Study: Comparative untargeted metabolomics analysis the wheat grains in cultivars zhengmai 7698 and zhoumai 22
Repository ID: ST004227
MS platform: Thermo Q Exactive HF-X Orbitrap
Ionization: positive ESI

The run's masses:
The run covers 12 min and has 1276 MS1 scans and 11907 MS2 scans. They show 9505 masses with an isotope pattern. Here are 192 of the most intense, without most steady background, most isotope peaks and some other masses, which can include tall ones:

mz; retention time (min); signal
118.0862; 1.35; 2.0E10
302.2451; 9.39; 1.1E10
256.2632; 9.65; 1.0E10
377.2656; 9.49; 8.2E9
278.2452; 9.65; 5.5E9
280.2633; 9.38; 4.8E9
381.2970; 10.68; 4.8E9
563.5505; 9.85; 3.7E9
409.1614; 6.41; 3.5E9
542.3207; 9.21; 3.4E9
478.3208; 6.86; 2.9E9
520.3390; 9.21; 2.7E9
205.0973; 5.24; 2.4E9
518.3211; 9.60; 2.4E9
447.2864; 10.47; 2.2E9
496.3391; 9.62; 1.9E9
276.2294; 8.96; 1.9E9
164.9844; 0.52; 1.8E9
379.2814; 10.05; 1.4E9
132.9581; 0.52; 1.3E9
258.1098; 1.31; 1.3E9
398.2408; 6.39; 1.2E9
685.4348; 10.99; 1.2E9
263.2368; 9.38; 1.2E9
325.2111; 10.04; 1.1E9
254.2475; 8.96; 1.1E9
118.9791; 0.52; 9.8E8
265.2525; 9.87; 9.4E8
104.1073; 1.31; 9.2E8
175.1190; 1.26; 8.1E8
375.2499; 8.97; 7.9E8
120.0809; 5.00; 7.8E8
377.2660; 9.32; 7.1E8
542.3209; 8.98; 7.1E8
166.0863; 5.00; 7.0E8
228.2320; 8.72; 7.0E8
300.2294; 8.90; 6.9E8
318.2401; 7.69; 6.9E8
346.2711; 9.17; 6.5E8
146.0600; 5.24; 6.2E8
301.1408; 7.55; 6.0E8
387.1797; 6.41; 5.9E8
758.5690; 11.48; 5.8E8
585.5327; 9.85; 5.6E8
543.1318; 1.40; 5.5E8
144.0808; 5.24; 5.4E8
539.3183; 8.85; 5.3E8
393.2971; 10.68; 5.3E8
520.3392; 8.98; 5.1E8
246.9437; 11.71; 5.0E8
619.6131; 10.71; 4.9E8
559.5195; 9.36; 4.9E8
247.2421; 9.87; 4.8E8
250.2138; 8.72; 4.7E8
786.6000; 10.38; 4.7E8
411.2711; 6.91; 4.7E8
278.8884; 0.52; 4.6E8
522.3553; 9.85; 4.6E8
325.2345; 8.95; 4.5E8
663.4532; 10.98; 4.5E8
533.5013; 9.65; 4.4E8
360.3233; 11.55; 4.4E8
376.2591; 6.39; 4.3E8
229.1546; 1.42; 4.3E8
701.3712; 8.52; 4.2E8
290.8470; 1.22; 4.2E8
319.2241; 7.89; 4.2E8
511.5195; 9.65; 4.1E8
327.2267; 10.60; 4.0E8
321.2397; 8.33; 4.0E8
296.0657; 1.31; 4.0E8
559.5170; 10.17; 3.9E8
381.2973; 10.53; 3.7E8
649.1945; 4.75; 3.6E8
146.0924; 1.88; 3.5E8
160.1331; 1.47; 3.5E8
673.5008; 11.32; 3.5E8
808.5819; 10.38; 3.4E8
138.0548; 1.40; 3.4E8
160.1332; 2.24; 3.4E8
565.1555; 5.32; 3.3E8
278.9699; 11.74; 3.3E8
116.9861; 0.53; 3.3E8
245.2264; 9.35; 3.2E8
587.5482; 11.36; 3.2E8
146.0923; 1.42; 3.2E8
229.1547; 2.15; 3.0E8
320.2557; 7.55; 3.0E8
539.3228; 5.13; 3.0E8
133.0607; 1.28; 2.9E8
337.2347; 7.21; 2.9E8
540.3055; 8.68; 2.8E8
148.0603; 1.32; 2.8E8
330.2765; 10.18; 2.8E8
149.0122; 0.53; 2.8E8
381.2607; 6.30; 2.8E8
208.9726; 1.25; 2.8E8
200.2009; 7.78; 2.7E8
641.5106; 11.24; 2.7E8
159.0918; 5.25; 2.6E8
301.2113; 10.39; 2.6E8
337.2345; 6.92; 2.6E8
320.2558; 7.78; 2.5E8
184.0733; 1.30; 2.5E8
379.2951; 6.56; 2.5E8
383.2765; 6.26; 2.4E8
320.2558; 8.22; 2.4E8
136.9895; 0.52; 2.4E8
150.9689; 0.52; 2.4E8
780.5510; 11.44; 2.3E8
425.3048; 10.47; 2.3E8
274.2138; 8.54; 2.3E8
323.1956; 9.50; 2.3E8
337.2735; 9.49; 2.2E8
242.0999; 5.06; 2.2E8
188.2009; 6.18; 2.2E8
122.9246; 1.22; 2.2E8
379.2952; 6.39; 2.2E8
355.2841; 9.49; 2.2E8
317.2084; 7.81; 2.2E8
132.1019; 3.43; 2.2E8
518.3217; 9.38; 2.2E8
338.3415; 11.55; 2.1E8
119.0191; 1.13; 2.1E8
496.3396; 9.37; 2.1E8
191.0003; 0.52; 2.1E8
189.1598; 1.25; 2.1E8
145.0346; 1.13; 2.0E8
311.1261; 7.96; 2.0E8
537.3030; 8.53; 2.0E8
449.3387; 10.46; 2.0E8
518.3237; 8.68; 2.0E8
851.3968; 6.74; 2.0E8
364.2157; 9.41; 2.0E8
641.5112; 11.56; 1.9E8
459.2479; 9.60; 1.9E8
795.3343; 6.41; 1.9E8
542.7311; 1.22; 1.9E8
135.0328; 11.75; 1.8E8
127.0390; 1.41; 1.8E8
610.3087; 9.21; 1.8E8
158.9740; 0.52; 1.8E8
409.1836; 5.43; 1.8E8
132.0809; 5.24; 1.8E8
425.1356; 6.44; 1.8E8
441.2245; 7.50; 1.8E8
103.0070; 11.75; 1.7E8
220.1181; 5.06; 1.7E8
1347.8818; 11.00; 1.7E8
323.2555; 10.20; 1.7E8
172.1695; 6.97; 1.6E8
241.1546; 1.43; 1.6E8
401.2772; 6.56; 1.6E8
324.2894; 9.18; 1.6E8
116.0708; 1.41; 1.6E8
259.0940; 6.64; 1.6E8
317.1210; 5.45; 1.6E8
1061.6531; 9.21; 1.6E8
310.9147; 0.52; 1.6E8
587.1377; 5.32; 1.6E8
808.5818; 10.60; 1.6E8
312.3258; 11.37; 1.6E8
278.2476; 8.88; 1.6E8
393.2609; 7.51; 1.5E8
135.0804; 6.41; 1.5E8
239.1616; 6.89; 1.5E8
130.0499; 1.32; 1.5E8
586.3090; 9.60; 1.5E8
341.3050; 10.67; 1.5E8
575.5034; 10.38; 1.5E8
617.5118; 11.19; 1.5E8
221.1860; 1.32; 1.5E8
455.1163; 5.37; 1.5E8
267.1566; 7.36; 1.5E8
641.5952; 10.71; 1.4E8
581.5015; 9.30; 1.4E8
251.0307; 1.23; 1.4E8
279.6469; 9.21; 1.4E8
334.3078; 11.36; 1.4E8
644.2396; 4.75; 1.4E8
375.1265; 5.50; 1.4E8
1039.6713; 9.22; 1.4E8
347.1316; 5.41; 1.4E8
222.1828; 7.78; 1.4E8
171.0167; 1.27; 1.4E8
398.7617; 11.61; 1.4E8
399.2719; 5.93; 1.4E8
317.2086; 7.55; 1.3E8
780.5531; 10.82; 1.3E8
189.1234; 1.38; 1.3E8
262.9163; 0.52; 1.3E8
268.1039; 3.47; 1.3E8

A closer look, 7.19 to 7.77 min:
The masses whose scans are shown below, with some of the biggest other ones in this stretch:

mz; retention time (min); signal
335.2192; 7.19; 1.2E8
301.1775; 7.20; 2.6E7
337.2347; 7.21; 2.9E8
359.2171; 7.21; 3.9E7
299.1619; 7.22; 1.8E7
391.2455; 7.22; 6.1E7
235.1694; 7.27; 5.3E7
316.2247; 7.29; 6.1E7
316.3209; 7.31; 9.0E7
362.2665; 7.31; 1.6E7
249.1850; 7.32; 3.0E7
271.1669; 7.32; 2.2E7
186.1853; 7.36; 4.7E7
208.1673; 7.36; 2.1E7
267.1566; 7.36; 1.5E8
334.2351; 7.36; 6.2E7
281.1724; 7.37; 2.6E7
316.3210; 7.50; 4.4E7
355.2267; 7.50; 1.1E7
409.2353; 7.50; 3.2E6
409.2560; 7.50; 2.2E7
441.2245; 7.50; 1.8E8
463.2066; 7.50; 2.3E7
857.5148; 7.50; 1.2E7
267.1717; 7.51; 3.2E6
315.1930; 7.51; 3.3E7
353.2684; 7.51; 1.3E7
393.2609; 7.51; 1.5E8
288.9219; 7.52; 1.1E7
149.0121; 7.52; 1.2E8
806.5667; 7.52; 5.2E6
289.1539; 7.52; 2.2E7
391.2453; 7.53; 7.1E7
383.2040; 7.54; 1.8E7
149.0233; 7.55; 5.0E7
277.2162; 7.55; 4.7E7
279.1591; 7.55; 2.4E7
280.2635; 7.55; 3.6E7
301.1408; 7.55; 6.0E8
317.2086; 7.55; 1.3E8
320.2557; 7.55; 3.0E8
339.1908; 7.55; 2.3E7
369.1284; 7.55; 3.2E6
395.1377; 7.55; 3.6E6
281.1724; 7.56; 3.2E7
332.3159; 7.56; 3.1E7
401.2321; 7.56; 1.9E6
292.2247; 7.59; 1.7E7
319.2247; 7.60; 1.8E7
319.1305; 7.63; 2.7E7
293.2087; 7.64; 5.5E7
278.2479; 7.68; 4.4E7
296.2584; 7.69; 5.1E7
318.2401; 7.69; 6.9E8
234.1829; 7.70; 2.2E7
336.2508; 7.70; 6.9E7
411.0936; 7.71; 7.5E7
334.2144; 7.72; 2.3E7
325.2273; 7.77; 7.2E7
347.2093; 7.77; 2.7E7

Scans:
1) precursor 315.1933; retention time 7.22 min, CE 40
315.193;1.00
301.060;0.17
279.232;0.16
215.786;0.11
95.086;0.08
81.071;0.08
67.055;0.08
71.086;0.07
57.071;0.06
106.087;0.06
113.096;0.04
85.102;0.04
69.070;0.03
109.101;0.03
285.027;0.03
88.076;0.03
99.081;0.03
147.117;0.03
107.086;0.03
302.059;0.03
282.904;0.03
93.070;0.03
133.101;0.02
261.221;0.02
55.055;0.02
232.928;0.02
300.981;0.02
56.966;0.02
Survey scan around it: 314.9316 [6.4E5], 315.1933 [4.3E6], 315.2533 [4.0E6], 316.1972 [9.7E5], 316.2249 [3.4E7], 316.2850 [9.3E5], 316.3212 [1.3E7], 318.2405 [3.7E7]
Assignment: Composition C18H28NaO3+; not identified further. This ion alone may not settle the call. The spectrum may be mixed.

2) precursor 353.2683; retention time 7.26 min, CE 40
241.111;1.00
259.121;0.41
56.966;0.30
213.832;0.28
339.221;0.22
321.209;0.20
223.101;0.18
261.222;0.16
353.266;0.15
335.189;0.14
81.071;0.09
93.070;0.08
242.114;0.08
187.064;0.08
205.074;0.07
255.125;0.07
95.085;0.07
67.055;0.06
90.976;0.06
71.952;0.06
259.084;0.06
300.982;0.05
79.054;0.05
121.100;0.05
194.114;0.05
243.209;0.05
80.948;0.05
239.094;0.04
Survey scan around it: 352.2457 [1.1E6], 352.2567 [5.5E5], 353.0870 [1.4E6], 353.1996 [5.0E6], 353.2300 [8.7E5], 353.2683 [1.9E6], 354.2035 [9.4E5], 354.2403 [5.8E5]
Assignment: Composition C21H37O4+; not identified further. A better scan would help confirm this. Much of the strong signal is not assigned to this ion. The spectrum may be mixed.

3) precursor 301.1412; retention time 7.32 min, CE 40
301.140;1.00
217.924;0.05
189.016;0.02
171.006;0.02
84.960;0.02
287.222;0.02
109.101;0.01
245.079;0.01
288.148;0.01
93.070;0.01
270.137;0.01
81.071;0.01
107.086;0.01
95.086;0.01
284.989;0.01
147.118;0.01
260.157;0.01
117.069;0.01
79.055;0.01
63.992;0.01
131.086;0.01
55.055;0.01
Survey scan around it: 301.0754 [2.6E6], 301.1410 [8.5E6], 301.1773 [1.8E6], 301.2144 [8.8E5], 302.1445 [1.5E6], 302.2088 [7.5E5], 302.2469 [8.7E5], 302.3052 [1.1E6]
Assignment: Ion formula probably C16H22NaO4+.
Possible structures for C16H22O4 [M+Na]+ (probability): 0.39 Dibutyl phthalate, CCCCOC(=O)c1ccccc1C(=O)OCCCC; 0.11 MEHP, CCCCC(CC)COC(=O)c1ccccc1C(=O)O; 0.08 Octyl hydrogen phthalate, CCCCCCCCOC(=O)c1ccccc1C(=O)O; 0.04 Diisobutyl phthalate, CC(C)COC(=O)c1ccccc1C(=O)OCC(C)C; 0.38 not listed
Peaks: 301.140 C16H22NaO4+ (precursor); 245.079 C12H14NaO4+ (C4H8 lost); 189.016 C8H6NaO4+; 147.118 C11H15+; 131.086 C10H11+; 109.101 C8H13+; 107.086 C8H11+; 95.086 C7H11+; 93.070 C7H9+; 81.071 C6H9+; 79.055 C6H7+; 55.055 C4H7+

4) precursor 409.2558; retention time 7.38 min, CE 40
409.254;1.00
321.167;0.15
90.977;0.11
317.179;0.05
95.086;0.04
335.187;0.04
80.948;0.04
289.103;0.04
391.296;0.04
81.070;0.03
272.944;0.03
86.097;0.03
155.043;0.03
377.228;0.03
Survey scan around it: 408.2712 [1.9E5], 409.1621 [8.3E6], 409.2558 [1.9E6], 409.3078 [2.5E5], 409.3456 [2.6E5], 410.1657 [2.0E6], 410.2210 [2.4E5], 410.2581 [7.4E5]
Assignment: Small ions: 95.086 C7H11+, 86.097 C5H12N+, 81.070 C6H9+. Often a marker: 86.097 (leucine or isoleucine immonium); isomers are possible. The spectrum may be mixed.

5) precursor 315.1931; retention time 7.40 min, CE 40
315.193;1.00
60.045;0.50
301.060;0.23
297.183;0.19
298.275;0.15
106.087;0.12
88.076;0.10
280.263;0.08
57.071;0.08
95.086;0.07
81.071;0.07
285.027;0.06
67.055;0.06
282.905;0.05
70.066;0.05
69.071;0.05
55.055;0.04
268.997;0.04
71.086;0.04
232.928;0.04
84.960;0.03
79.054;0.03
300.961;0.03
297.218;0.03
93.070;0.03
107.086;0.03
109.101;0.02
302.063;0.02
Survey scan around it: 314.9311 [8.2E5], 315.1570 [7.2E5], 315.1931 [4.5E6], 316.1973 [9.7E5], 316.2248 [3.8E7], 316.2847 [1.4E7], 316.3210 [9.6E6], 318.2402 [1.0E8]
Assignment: Composition C18H28NaO3+; not identified further. This ion alone may not settle the call.

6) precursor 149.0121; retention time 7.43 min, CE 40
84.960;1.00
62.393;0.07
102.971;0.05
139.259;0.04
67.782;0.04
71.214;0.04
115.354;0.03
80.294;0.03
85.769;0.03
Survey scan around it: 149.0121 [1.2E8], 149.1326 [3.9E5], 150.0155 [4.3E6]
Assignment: Likely calcium adduct ion: CaC3H9O4+.

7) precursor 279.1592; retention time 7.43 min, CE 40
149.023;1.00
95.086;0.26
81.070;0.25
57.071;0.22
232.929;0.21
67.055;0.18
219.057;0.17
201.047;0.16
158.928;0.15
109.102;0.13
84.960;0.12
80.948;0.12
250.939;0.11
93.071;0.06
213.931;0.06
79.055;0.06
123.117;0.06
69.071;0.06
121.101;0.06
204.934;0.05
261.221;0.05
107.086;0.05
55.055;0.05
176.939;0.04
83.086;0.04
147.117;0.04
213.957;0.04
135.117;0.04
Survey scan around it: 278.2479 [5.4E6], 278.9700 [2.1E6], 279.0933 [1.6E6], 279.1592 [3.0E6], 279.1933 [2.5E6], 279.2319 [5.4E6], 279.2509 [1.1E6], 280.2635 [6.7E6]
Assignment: [M+H]+ of C16H22O4; a weak lead is Dibutyl phthalate, CCCCOC(=O)c1ccccc1C(=O)OCCCC or something close to it. Likely class: Benzene and substituted derivatives. The spectrum may be mixed.
Peaks: 149.023 C8H5O3+; 123.117 C9H15+; 121.101 C9H13+; 109.102 C8H13+; 107.086 C8H11+; 95.086 C7H11+; 93.071 C7H9+; 83.086 C6H11+; 81.070 C6H9+; 79.055 C6H7+; 69.071 C5H9+; 67.055 C5H7+; 57.071 C4H9+; 55.055 C4H7+

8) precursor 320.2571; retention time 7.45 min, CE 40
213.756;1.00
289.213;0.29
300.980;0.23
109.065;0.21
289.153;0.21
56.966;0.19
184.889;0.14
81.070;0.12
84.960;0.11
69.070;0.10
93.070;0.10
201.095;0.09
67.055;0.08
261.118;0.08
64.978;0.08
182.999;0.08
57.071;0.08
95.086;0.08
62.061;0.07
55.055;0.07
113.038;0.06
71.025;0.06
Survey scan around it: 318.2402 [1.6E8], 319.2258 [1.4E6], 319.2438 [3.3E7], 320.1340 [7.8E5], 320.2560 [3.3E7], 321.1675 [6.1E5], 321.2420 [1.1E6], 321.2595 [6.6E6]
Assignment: Small ions: 95.086 C7H11+, 93.070 C7H9+, 81.070 C6H9+, 71.025 C2H3N2O+, 69.070 C5H9+, 67.055 C5H7+, 62.061 C2H8NO+, 57.071 C4H9+, 55.055 C4H7+.

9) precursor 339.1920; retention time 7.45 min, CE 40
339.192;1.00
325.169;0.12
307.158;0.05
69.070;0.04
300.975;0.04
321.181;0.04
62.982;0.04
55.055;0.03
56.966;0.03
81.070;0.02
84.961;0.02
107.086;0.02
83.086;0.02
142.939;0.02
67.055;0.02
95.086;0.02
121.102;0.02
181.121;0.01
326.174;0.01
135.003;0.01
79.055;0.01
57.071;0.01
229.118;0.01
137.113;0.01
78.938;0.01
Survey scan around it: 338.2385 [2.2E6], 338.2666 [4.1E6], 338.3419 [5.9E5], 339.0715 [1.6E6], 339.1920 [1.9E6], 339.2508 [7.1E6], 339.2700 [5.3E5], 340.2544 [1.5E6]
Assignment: Small ions: 121.102 C9H13+, 107.086 C8H11+, 95.086 C7H11+, 83.086 C6H11+, 81.070 C6H9+, 79.055 C6H7+, 69.070 C5H9+, 67.055 C5H7+, 57.071 C4H9+, 55.055 C4H7+. The spectrum may be mixed.

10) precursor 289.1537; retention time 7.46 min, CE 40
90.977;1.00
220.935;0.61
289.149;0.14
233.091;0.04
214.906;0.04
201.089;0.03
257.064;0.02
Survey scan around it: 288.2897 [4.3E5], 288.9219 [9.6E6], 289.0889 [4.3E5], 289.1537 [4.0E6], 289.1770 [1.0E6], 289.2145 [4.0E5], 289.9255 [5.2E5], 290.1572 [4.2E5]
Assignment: Ion formula probably C12H27NaO4P+. Much of the strong signal is not assigned to this ion. The spectrum may be mixed.

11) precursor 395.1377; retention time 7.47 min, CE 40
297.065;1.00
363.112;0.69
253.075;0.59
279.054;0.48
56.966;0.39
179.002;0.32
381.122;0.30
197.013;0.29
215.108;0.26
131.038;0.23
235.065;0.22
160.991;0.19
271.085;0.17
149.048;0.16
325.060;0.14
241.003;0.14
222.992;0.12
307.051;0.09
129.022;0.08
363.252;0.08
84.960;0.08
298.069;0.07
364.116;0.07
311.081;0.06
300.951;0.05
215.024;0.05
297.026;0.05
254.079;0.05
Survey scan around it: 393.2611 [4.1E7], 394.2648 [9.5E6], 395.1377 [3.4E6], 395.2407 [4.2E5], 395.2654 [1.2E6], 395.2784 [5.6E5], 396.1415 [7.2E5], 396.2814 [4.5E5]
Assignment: Likely calcium adduct ion: CaC18H27O7+.

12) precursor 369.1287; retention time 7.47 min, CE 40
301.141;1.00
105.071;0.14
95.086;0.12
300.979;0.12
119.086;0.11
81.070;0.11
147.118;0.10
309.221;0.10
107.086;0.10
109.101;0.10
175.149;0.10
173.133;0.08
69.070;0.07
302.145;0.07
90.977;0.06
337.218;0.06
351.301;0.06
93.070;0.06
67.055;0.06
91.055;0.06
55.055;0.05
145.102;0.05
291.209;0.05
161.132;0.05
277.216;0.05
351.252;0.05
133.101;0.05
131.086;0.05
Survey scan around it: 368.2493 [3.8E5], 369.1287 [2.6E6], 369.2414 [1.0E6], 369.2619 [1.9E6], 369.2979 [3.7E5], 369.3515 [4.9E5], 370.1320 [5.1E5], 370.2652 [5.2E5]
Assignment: Ion formula probably C16H21N2O8+. The call may need more than this one scan. The spectrum may be mixed.
Peaks: 175.149 C13H19+; 173.133 C13H17+; 161.132 C12H17+; 147.118 C11H15+; 145.102 C11H13+; 133.101 C10H13+; 131.086 C10H11+; 119.086 C9H11+; 109.101 C8H13+; 107.086 C8H11+; 105.071 C8H9+; 95.086 C7H11+; 93.070 C7H9+; 91.055 C7H7+; 81.070 C6H9+; 69.070 C5H9+; 67.055 C5H7+; 55.055 C4H7+

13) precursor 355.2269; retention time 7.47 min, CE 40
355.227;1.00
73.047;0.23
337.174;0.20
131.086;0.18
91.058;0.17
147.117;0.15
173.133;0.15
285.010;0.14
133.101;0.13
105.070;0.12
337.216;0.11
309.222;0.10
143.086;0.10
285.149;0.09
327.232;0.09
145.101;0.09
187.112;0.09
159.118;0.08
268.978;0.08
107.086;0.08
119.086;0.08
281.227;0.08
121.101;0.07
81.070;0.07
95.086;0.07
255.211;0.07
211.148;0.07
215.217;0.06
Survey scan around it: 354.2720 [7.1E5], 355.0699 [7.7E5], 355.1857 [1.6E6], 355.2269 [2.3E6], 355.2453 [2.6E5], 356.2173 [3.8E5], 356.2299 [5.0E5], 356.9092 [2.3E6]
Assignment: Composition C23H31O3+; not identified further. The spectrum may be mixed.
Possible structures for C23H34O5 [M+H-2H2O]+ (probability): 0.17 Gitoxigenin, CC12CCC(O)CC1CCC1C2CCC2(C)C(C3=CC(=O)OC3)C(O)CC12O; 0.06 etiocholanolone hemisuccinate, CC12CCC3C(CCC4CC(OC(=O)CCC(=O)O)CCC43C)C1CCC2=O; 0.77 not listed
Peaks: 355.227 C23H31O3+ (precursor); 337.216 C23H29O2+ (H2O lost); 327.232 C22H31O2+ (CO lost); 309.222 C22H29O+ (CH2O2 lost); 285.149 C18H21O3+ (C5H10 lost); 281.227 C21H29+ (C2H2O3 lost); 255.211 C19H27+; 187.112 C13H15O+; 173.133 C13H17+; 159.118 C12H15+; 147.117 C11H15+; 145.101 C11H13+; 143.086 C11H11+; 133.101 C10H13+; 131.086 C10H11+; 121.101 C9H13+; 119.086 C9H11+; 107.086 C8H11+; 105.070 C8H9+; 95.086 C7H11+; 81.070 C6H9+

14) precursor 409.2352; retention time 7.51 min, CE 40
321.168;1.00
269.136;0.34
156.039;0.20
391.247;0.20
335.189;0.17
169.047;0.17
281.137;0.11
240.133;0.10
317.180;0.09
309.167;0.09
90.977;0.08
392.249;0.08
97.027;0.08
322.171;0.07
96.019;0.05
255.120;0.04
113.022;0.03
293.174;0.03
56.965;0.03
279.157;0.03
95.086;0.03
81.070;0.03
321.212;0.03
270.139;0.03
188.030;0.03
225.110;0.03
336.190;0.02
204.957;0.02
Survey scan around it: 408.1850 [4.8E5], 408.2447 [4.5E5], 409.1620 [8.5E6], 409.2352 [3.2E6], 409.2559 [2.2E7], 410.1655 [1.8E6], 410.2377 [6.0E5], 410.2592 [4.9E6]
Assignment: Ion formula probably C24H34NaO4+. This ion alone may not settle the call. The spectrum may be mixed.

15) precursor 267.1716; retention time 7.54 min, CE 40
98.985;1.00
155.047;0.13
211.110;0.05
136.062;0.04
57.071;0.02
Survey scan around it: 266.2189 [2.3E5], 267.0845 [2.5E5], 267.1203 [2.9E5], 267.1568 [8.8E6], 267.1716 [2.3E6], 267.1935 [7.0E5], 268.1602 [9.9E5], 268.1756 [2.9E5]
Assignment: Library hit: Tributyl phosphate; C12H27O4P; [M+H]+; CCCCOP(=O)(OCCCC)OCCCC.
Peaks: 211.110 C8H20O4P+ (C4H8 lost); 155.047 C4H12O4P+; 98.985 H4O4P+; 57.071 C4H9+

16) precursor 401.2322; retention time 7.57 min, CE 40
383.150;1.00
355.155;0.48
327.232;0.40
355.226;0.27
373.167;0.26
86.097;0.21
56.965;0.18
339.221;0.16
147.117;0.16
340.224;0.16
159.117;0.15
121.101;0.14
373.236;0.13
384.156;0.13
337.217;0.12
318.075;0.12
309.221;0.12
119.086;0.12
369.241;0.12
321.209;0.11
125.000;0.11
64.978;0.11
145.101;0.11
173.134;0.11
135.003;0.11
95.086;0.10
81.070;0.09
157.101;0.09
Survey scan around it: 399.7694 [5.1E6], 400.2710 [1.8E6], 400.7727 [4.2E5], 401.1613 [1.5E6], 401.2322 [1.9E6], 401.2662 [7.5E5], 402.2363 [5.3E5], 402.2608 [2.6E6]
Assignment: Precursor loses C2H2O3 to 327.232. Small ions: 159.117 C12H15+, 147.117 C11H15+, 145.101 C11H13+, 121.101 C9H13+, 119.086 C9H11+, 95.086 C7H11+, 86.097 C5H12N+, 81.070 C6H9+. Often a marker: 86.097 (leucine or isoleucine immonium); isomers are possible. The spectrum may be mixed.

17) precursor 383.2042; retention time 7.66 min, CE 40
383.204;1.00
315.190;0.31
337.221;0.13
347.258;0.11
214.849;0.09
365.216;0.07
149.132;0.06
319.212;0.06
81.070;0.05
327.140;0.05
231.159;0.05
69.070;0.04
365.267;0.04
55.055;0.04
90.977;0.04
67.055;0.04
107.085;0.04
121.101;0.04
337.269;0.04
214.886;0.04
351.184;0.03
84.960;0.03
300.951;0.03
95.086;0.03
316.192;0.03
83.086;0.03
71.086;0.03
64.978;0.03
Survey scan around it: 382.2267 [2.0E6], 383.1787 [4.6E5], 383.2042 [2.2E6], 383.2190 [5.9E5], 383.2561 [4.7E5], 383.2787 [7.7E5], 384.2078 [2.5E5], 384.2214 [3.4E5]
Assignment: Ion formula probably C18H32NaO7+. A better scan would help confirm this. The spectrum may be mixed.

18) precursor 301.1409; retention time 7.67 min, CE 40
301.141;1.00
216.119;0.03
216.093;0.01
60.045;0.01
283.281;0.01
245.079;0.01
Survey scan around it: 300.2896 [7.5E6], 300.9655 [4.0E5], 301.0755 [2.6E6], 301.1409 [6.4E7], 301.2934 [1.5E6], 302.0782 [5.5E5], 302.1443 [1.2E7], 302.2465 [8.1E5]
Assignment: This mass peaks at the same time as that of scan 7, and together they fit one molecule, C16H22O4, as [M+H]+ there and [M+Na]+ here. So this ion is probably C16H22NaO4+.

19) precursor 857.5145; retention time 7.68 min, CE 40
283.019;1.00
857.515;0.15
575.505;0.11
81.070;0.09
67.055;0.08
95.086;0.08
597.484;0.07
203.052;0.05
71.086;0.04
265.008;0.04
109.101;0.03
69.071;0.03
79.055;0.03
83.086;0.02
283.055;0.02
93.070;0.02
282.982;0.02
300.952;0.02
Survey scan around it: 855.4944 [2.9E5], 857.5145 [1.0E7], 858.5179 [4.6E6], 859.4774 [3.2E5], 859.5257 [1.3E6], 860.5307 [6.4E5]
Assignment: Likely formula C43H79O13P ([M+Na]+, ion C43H79NaO13P+). Likely class: Glycerophospholipids.
Peaks: 857.515 C43H79NaO13P+ (precursor); 283.019 C6H13NaO9P+; 203.052 C6H12NaO6+; 95.086 C7H11+; 81.070 C6H9+; 71.086 C5H11+; 67.055 C5H7+

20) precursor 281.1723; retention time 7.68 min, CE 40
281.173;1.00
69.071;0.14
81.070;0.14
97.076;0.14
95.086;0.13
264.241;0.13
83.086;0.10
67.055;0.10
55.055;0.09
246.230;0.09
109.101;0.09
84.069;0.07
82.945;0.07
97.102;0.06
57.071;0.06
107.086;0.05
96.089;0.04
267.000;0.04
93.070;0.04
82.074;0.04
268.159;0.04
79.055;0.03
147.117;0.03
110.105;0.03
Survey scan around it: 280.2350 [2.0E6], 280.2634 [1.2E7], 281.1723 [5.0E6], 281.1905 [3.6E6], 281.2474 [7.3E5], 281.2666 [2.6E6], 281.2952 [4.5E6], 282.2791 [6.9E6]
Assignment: Ion formula probably C14H26NaO4+. A better scan would help confirm this. The spectrum may be mixed.
Possible structures for C14H26O4 [M+Na]+ (probability): 0.12 Tetradecanedioic acid, O=C(O)CCCCCCCCCCCCC(=O)O; 0.88 not listed
Peaks: 281.173 C14H26NaO4+ (precursor); 147.117 C11H15+; 109.101 C8H13+; 107.086 C8H11+; 97.102 C7H13+; 95.086 C7H11+; 93.070 C7H9+; 83.086 C6H11+; 81.070 C6H9+; 79.055 C6H7+; 69.071 C5H9+; 67.055 C5H7+; 57.071 C4H9+; 55.055 C4H7+

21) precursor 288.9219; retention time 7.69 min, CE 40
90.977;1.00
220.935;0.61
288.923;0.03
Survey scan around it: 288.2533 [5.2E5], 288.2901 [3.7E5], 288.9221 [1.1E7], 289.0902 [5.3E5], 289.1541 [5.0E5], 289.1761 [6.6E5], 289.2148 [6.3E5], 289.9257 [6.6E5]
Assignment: Likely inorganic or metal-containing ion.

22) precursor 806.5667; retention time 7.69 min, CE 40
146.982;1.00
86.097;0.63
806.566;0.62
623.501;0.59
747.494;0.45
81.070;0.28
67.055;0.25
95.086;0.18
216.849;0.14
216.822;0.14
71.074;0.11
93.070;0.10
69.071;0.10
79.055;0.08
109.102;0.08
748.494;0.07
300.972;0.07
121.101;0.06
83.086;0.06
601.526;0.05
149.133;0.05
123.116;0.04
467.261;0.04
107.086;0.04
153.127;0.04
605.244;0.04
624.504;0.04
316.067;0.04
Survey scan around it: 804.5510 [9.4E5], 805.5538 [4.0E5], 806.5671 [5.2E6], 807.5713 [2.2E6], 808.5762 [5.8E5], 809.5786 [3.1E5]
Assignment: Likely formula C44H82NO8P ([M+Na]+, ion C44H82NNaO8P+). Likely class: Glycerophospholipids.
Peaks: 806.566 C44H82NNaO8P+ (precursor); 748.494 C40H72NNaO8P+ (C4H10 lost); 747.494 C41H73NaO8P+ (C3H9N lost); 149.133 C11H17+; 146.982 C2H5NaO4P+; 123.116 C9H15+; 121.101 C9H13+; 109.102 C8H13+; 95.086 C7H11+; 93.070 C7H9+; 86.097 C5H12N+; 83.086 C6H11+; 81.070 C6H9+; 79.055 C6H7+; 69.071 C5H9+; 67.055 C5H7+

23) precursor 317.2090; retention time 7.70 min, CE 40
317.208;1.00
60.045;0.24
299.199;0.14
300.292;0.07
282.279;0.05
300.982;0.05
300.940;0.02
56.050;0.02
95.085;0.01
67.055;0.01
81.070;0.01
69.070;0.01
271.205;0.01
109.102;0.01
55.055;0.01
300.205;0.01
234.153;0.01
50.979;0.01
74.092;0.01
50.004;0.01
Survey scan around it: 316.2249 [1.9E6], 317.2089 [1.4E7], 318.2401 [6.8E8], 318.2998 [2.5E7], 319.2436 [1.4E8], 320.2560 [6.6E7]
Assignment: Composition C18H30NaO3+; not identified further. This ion alone may not settle the call.

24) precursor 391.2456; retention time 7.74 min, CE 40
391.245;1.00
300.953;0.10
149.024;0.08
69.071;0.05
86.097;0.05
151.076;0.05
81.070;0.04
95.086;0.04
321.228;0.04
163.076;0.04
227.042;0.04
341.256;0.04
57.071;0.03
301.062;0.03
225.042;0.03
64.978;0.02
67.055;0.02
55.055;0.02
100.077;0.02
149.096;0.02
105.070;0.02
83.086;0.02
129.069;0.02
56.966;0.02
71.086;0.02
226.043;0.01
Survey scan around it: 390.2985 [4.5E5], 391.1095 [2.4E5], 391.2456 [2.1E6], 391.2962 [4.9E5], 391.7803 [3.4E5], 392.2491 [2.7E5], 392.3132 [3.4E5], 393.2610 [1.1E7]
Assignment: Small ions: 149.096 C10H13O+, 105.070 C8H9+, 100.077 C5H10NO+, 95.086 C7H11+, 86.097 C5H12N+, 83.086 C6H11+, 81.070 C6H9+, 71.086 C5H11+, 69.071 C5H9+, 67.055 C5H7+, 57.071 C4H9+, 55.055 C4H7+. Often a marker: 86.097 (leucine or isoleucine immonium); isomers are possible.

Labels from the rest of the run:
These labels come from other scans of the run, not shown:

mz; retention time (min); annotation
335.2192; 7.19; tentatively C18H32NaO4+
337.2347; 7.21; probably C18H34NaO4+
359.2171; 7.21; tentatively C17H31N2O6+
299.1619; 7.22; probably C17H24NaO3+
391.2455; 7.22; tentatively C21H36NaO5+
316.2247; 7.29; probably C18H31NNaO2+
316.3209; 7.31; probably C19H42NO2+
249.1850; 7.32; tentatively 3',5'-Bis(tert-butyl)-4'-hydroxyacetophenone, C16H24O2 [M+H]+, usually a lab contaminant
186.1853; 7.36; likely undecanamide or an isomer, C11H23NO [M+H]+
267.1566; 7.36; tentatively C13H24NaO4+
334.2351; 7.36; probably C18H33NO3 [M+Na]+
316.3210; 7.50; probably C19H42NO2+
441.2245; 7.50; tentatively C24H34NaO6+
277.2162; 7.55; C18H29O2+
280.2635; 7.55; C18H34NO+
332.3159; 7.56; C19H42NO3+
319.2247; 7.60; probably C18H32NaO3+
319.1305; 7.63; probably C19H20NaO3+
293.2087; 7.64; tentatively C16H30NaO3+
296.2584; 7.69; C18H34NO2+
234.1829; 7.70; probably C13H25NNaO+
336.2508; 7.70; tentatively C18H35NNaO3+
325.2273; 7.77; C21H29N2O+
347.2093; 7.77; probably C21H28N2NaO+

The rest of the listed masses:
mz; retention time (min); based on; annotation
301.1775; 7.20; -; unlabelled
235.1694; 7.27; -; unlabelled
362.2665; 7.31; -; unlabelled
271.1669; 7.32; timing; probably [M+Na]+ of the molecule that gives 249.1850 (tentatively 3',5'-Bis(tert-butyl)-4'-hydroxyacetophenone), usually a lab contaminant
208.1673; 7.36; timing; probably [M+Na]+ of the molecule that gives 186.1853 (likely undecanamide or an isomer)
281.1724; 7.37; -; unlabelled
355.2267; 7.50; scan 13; C23H31O3+ (the spectrum may be mixed)
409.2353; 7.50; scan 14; tentatively C24H34NaO4+ (the spectrum may be mixed)
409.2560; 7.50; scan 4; unlabelled
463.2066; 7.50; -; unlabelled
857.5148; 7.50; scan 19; probably C43H79O13P [M+Na]+
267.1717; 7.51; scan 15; putatively Tributyl phosphate, C12H27O4P [M+H]+, usually a lab contaminant
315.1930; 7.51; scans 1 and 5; probably C18H28NaO3+ (the spectrum may be mixed)
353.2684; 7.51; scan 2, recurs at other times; probably C21H37O4+ (the spectrum may be mixed) (perhaps background, or a peak's tail)
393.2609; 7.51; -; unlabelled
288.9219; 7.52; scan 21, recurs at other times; probably an inorganic or metal-containing ion (perhaps background, or a peak's tail)
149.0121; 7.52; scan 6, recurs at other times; probably a calcium adduct ion (perhaps background, or a peak's tail)
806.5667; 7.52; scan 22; probably C44H82NO8P [M+Na]+
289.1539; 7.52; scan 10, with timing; probably [M+Na]+ of the molecule that gives 267.1717 (putatively Tributyl phosphate), usually a lab contaminant
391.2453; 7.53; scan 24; unlabelled
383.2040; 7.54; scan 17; tentatively C18H32NaO7+ (the spectrum may be mixed)
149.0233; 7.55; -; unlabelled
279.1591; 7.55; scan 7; tentatively Dibutyl phthalate or an isomer, C16H22O4 [M+H]+ (the spectrum may be mixed), usually a lab contaminant
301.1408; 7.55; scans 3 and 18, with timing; probably [M+Na]+ of the molecule that gives 279.1591 (tentatively Dibutyl phthalate or an isomer), usually a lab contaminant
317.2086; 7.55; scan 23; probably C18H30NaO3+
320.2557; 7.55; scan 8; unlabelled
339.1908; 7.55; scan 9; unlabelled
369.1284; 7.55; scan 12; tentatively C16H21N2O8+ (the spectrum may be mixed)
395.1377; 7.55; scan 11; probably a calcium adduct ion
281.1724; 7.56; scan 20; tentatively C14H26NaO4+ (the spectrum may be mixed)
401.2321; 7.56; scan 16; unlabelled
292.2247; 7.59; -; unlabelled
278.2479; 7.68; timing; probably [M+H-H2O]+ of the molecule that gives 296.2584 (C18H33NO2)
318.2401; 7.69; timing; probably [M+Na]+ of the molecule that gives 296.2584 (C18H33NO2)
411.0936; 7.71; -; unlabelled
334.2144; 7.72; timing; probably [M+K]+ of the molecule that gives 296.2584 (C18H33NO2)

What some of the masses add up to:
- At 7.32 min, 2 masses probably come from one molecule, tentatively 3',5'-Bis(tert-butyl)-4'-hydroxyacetophenone (C16H24O2), usually a lab contaminant: 249.1850 [M+H]+ and 271.1669 [M+Na]+.
- At 7.36 min, 2 masses probably come from one molecule, likely undecanamide or an isomer (C11H23NO): 186.1853 [M+H]+ and 208.1673 [M+Na]+.
- At 7.51 min, 2 masses probably come from one molecule, putatively Tributyl phosphate (C12H27O4P), usually a lab contaminant: 267.1717 [M+H]+ and 289.1539 [M+Na]+.
- At 7.55 min, 2 masses probably come from one molecule, tentatively Dibutyl phthalate or an isomer (C16H22O4), usually a lab contaminant: 279.1591 [M+H]+ and 301.1408 [M+Na]+.
- At 7.69 min, 4 masses probably come from one molecule, C18H33NO2: 296.2584 [M+H]+, 318.2401 [M+Na]+, 334.2144 [M+K]+ and 278.2479 [M+H-H2O]+.